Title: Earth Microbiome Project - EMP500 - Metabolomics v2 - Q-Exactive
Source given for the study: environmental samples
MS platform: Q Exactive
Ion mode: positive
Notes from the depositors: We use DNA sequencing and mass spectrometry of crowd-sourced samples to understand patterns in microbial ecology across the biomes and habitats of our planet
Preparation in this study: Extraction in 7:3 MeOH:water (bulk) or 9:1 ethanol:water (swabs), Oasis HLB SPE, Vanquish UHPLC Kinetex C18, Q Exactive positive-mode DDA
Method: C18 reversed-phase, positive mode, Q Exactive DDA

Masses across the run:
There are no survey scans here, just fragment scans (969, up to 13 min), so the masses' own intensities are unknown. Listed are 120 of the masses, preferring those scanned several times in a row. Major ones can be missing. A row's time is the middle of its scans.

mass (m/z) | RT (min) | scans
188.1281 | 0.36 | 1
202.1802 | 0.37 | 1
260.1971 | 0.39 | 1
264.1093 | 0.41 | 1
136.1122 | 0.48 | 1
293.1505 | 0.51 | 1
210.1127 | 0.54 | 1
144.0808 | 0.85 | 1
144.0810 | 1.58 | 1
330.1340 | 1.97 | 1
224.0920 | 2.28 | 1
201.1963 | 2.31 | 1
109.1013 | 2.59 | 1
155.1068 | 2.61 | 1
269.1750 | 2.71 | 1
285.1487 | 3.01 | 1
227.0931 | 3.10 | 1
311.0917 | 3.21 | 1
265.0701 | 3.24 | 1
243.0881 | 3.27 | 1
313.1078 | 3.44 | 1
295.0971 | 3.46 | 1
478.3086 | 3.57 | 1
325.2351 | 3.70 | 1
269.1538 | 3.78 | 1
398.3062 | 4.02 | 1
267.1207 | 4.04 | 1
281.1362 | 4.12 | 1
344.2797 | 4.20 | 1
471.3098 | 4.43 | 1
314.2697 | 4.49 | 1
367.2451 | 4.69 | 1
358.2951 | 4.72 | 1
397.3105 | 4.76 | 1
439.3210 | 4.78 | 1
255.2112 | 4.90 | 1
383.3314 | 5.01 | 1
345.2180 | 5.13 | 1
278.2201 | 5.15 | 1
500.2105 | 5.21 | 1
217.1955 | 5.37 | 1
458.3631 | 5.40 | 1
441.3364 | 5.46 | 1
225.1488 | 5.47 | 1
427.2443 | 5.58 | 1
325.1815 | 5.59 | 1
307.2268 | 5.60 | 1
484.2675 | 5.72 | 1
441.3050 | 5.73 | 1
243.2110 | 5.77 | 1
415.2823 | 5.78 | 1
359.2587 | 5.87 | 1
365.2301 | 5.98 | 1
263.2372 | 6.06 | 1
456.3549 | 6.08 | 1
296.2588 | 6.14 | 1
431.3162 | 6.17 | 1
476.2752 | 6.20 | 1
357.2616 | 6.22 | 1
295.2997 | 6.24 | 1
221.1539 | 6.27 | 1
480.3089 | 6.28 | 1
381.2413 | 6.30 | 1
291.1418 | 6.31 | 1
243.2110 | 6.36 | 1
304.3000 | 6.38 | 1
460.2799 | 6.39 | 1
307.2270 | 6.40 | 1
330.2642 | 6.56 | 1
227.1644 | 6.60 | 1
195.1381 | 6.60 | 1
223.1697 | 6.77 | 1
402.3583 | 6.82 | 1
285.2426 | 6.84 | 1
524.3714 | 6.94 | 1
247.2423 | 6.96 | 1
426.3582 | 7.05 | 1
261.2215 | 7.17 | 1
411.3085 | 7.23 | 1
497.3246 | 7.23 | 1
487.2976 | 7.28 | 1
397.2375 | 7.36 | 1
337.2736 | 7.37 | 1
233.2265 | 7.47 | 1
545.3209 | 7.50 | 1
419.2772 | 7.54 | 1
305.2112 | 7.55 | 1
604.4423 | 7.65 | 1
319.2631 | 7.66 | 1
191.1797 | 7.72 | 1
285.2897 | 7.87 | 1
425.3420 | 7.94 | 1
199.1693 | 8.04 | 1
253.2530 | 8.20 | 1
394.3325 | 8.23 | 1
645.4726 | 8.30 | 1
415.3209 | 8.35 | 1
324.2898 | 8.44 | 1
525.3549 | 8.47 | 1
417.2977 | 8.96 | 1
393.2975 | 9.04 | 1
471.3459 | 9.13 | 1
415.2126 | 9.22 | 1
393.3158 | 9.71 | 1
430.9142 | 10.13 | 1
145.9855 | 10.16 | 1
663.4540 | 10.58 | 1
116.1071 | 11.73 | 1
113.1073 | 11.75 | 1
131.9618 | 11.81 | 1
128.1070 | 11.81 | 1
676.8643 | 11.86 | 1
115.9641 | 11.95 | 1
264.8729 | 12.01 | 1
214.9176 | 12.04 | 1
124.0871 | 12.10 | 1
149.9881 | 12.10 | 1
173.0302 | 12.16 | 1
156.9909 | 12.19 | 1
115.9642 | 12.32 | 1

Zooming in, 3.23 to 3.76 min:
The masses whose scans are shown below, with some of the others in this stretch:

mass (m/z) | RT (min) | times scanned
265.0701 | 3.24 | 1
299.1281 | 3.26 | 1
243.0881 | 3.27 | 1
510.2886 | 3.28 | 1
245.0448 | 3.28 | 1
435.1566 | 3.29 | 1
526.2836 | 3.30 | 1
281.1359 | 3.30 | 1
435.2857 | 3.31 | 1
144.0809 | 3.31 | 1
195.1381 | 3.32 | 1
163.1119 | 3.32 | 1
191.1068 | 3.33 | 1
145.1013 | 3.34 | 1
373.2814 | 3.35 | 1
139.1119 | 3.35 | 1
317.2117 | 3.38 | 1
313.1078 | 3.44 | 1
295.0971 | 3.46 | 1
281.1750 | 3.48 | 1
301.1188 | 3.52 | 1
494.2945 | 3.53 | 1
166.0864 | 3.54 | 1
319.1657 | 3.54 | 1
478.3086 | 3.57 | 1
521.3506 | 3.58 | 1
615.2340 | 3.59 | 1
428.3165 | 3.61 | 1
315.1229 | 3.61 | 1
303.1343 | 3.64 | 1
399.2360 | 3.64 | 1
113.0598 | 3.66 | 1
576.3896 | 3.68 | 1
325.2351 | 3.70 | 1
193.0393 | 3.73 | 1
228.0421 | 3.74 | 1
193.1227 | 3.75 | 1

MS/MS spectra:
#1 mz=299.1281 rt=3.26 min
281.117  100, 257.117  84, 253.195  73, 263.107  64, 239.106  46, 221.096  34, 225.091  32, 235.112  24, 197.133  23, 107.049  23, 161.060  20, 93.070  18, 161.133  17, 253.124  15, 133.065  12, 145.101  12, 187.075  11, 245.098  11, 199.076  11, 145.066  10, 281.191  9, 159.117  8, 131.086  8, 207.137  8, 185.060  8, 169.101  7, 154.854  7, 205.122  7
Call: Tentatively the lipid FA 18:9;O2 (C18H18O4, [M+H]+).
Peaks: 93.070 C7H9+ | 107.049 C7H7O+ | 131.086 C10H11+ | 133.065 C9H9O+ | 145.066 C10H9O+ | 145.101 C11H13+ | 159.117 C12H15+ | 161.060 C10H9O2+ | 169.101 C13H13+ | 185.060 C12H9O2+ | 187.075 C12H11O2+ | 197.133 C15H17+ | 199.076 C13H11O2+ | 221.096 C16H13O+ (C2H6O3 lost) | 225.091 C15H13O2+ (C3H6O2 lost) | 235.112 C17H15O+ (CH2O2 + H2O lost) | 239.106 C16H15O2+ (C2H4O2 lost) | 257.117 C16H17O3+ (C2H2O lost) | 263.107 C18H15O2+ (2 H2O lost) | 281.117 C18H17O3+ (H2O lost)

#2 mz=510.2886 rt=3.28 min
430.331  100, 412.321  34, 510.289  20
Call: Best ion formula, uncertain: C27H44NO6S+. Class: Steroids and steroid derivatives.
Peaks: 412.321 C27H42NO2+ (H2O4S lost) | 430.331 C27H44NO3+ (SO3 lost) | 510.289 precursor

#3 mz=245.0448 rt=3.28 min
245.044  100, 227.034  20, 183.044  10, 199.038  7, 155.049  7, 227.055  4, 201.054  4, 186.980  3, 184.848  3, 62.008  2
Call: Likely formula C13H8O5 ([M+H]+, ion C13H9O5+).
Peaks: 155.049 C11H7O+ (C2H2O4 lost) | 183.044 C12H7O2+ (CH2O3 lost) | 199.038 C12H7O3+ (CH2O2 lost) | 227.034 C13H7O4+ (H2O lost) | 245.044 precursor
Structure candidates for C13H8O5 [M+H]+, most likely first: Urolithin C, O=c1oc2cc(O)ccc2c2cc(O)c(O)cc12, p=0.50 | 4,9,10-trihydroxybenzo[c]chromen-6-one, O=c1oc2c(O)cccc2c2c(O)c(O)ccc12, p=0.07 | not listed, p=0.43

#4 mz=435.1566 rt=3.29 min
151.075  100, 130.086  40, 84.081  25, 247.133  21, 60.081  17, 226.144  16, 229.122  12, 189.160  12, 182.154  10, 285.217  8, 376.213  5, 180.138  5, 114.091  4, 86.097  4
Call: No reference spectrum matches. Formula: undetermined. By mass alone: 130.086 C6H12NO2+, 84.081 C5H10N+, 60.081 C3H10N+.

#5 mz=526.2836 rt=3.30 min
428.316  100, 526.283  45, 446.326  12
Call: Best ion formula, uncertain: C27H44NO7S+.
Peaks: 428.316 C27H42NO3+ (H2O4S lost) | 526.283 precursor

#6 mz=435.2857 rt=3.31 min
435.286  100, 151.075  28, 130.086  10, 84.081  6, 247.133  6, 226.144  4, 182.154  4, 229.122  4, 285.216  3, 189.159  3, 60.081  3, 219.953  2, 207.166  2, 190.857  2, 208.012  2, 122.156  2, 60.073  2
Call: Likely formula C24H38N2O5 ([M+H]+, ion C24H39N2O5+).
Peaks: 60.081 C3H10N+ | 84.081 C5H10N+ | 130.086 C6H12NO2+ | 151.075 C9H11O2+ | 182.154 C11H20NO+ | 189.159 C9H21N2O2+ | 226.144 C12H20NO3+ | 229.122 C15H17O2+ | 247.133 C15H19O3+ | 435.286 precursor

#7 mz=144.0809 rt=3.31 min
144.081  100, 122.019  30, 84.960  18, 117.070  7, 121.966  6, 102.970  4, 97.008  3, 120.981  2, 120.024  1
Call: The ion is C10H10N+. This ion alone may not settle the call.

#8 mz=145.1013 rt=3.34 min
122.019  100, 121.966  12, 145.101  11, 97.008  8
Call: The ion is C11H13+. This scan alone may not settle the call. Some main peaks are unassigned, so the spectrum may be mixed.

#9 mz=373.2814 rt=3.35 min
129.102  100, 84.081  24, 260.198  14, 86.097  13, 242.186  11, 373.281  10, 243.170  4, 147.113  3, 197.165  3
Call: Tentatively Lys-Ile-Leu, CCC(C)C(NC(=O)C(N)CCCCN)C(=O)NC(CC(C)C)C(=O)O or a related isomer (C18H36N4O4, [M+H]+).
Peaks: 84.081 C5H10N+ | 86.097 C5H12N+ | 129.102 C6H13N2O+ | 242.186 C12H24N3O2+ | 243.170 C12H23N2O3+ | 260.198 C12H26N3O3+ | 373.281 precursor

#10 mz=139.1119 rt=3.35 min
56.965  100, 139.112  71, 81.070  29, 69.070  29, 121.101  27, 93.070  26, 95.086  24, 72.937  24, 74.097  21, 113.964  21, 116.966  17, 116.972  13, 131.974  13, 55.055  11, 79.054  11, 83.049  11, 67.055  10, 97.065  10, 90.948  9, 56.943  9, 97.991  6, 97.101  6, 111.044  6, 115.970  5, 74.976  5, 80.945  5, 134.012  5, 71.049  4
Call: The ion is C9H15O+.

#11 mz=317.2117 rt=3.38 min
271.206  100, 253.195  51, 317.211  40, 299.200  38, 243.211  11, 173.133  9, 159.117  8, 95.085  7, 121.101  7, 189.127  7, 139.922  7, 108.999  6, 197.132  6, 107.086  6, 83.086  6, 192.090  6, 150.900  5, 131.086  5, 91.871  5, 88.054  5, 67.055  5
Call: Level 3: related to the [M+H-H2O]+ ion of 9-hydroxy-7-(2-hydroxypropan-2-yl)-1,4a-dimethyl-2,3,4,9,10,10a-hexahydrophenanthrene-1-carboxylic acid, CC(C)(O)c1ccc2c(c1)C(O)CC1C(C)(C(=O)O)CCCC21C, with +H2 (+2.0157 Da). That gives C20H29O3+. The link is tentative.
Peaks: 95.085 C7H11+ | 131.086 C10H11+ | 159.117 C12H15+ | 173.133 C13H17+ | 189.127 C13H17O+ | 197.132 C15H17+ | 253.195 C19H25+ (CH2O2 + H2O lost) | 271.206 C19H27O+ (CH2O2 lost) | 299.200 C20H27O2+ (H2O lost) | 317.211 precursor

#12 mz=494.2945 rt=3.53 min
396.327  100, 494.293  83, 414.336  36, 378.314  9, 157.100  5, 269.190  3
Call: Likely formula C27H43NO5S ([M+H]+, ion C27H44NO5S+).
Peaks: 157.100 C12H13+ | 396.327 C27H42NO+ (H2O4S lost) | 414.336 C27H44NO2+ (SO3 lost) | 494.293 precursor
Structure candidates for C27H43NO5S [M+H]+, most likely first: CC1CCC2(NC1)OC1CC3C4CC=C5CC(OS(=O)(=O)O)CCC5(C)C4CCC3(C)C1C2C (in silico), p=0.14 | not listed, p=0.86

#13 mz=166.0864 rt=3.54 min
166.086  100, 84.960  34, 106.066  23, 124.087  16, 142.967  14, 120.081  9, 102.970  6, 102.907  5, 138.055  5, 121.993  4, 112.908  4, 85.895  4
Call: The ion is C9H12NO2+. This scan alone may not settle the call.

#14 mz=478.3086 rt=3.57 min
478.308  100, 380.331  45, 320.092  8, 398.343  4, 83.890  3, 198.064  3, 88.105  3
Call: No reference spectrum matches. Formula candidates: C27H45NO4P+, score 0.13. Losses from the precursor: H3PO4 to 380.331.

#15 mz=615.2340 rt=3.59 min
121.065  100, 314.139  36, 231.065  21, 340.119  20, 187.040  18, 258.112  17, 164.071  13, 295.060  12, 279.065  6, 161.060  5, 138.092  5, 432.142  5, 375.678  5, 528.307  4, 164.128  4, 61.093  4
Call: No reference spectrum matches. Formula candidates: C34H35N2O9+, score 0.33. By mass alone: 121.065 C8H9O+.

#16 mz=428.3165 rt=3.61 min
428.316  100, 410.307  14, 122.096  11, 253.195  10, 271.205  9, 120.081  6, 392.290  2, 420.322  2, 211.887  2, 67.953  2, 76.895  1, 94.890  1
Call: The ion is C27H42NO3+.
Peaks: 120.081 C8H10N+ | 122.096 C8H12N+ | 253.195 C19H25+ | 271.205 C19H27O+ | 410.307 C27H40NO2+ (H2O lost) | 428.316 precursor

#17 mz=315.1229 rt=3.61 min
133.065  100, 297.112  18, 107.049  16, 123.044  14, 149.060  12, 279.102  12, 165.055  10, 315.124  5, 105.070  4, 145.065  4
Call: Likely formula C18H18O5 ([M+H]+, ion C18H19O5+). Class: Furanoid lignans.
Peaks: 105.070 C8H9+ | 107.049 C7H7O+ | 123.044 C7H7O2+ | 133.065 C9H9O+ | 145.065 C10H9O+ | 149.060 C9H9O2+ | 165.055 C9H9O3+ | 279.102 C18H15O3+ (2 H2O lost) | 297.112 C18H17O4+ (H2O lost) | 315.124 precursor
Structure candidates for C18H18O5 [M+H]+, most likely first: 5-Hydroxyenterolactone, O=C1OCC(Cc2cccc(O)c2)C1Cc1cc(O)cc(O)c1, p=0.26 | 4'-Hydroxyenterolactone, O=C1OCC(Cc2ccc(O)c(O)c2)C1Cc1cccc(O)c1, p=0.10 | 4-Hydroxyenterolactone, O=C1OCC(Cc2cccc(O)c2)C1Cc1ccc(O)c(O)c1, p=0.08 | 6'-Hydroxyenterolactone, O=C1OCC(Cc2cc(O)ccc2O)C1Cc1cccc(O)c1, p=0.04 | 6-Hydroxyenterolactone, O=C1OCC(Cc2cccc(O)c2)C1Cc1cc(O)ccc1O, p=0.04 | not listed, p=0.48

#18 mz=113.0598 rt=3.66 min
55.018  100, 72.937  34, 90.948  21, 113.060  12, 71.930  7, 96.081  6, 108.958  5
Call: The ion is C6H9O2+. This scan alone may not settle the call.
Peaks: 55.018 C3H3O+ (C3H6O lost) | 113.060 precursor
Structure candidates for C6H10O3 [M+H-H2O]+, most likely first: 2-hydroxypropyl prop-2-enoate, C=CC(=O)OCC(C)O, p=0.08 | 3-hydroxypropyl prop-2-enoate, C=CC(=O)OCCCO, p=0.03 | not listed, p=0.89

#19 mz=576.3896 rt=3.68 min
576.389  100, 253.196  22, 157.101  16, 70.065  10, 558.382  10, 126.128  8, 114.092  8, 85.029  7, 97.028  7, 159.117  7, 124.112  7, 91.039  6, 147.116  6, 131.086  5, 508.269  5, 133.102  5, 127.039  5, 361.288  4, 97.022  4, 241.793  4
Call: The ion is C33H54NO7+.
Peaks: 70.065 C4H8N+ | 85.029 C4H5O2+ | 91.039 C3H7O3+ | 97.028 C5H5O2+ | 114.092 C6H12NO+ | 124.112 C8H14N+ | 126.128 C8H16N+ | 127.039 C6H7O3+ | 131.086 C10H11+ | 133.102 C10H13+ | 147.116 C11H15+ | 157.101 C12H13+ | 159.117 C12H15+ | 253.196 C19H25+ | 576.389 precursor

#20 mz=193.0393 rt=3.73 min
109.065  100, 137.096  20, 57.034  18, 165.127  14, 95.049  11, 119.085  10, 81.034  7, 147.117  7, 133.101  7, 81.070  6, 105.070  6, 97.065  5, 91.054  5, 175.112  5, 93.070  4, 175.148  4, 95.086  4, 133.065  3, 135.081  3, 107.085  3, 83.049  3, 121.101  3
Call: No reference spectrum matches. Formula: undetermined. By mass alone: 81.034 C5H5O+.

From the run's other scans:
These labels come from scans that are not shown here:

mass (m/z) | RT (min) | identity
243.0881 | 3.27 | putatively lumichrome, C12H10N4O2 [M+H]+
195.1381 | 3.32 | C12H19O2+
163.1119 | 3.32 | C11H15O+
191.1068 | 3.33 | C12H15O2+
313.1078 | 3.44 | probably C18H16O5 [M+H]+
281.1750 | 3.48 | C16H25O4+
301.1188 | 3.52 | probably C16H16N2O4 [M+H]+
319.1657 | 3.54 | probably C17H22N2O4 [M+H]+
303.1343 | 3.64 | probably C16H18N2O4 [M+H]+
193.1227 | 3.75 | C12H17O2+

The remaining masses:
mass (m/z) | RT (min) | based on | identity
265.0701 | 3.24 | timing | probably [M+Na]+ of the molecule that gives 243.0881 (putatively lumichrome)
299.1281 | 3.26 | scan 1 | tentatively FA 18:9;O2, C18H18O4 [M+H]+
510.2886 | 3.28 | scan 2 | tentatively C27H44NO6S+
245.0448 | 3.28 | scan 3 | probably C13H8O5 [M+H]+
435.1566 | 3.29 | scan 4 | unknown
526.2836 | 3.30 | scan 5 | tentatively C27H44NO7S+
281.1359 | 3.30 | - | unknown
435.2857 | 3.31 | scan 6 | probably C24H38N2O5 [M+H]+
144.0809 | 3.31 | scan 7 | probably C10H10N+
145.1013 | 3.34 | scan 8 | probably C11H13+ (the spectrum may be mixed)
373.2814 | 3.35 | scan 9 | tentatively Lys-Ile-Leu or an isomer, C18H36N4O4 [M+H]+
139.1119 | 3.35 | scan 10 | probably C9H15O+
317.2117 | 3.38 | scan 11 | C20H29O3+
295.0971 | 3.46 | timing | probably [M+H-H2O]+ of the molecule that gives 313.1078 (C18H16O5)
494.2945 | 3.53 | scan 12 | probably C27H43NO5S [M+H]+
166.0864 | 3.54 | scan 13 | probably C9H12NO2+
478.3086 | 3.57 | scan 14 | unknown
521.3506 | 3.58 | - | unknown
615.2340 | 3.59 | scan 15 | unknown
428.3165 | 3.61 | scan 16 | C27H42NO3+
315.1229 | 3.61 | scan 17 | probably C18H18O5 [M+H]+
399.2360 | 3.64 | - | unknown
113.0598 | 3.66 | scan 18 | probably C6H9O2+
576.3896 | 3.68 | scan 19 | C33H54NO7+
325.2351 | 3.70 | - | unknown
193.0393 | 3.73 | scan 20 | unknown
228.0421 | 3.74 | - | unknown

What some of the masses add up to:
- At 3.27 min, 2 masses probably come from one molecule, putatively lumichrome (C12H10N4O2): 243.0881 [M+H]+ and 265.0701 [M+Na]+.
- At 3.44 min, 2 masses probably come from one molecule, C18H16O5: 313.1078 [M+H]+ and 295.0971 [M+H-H2O]+.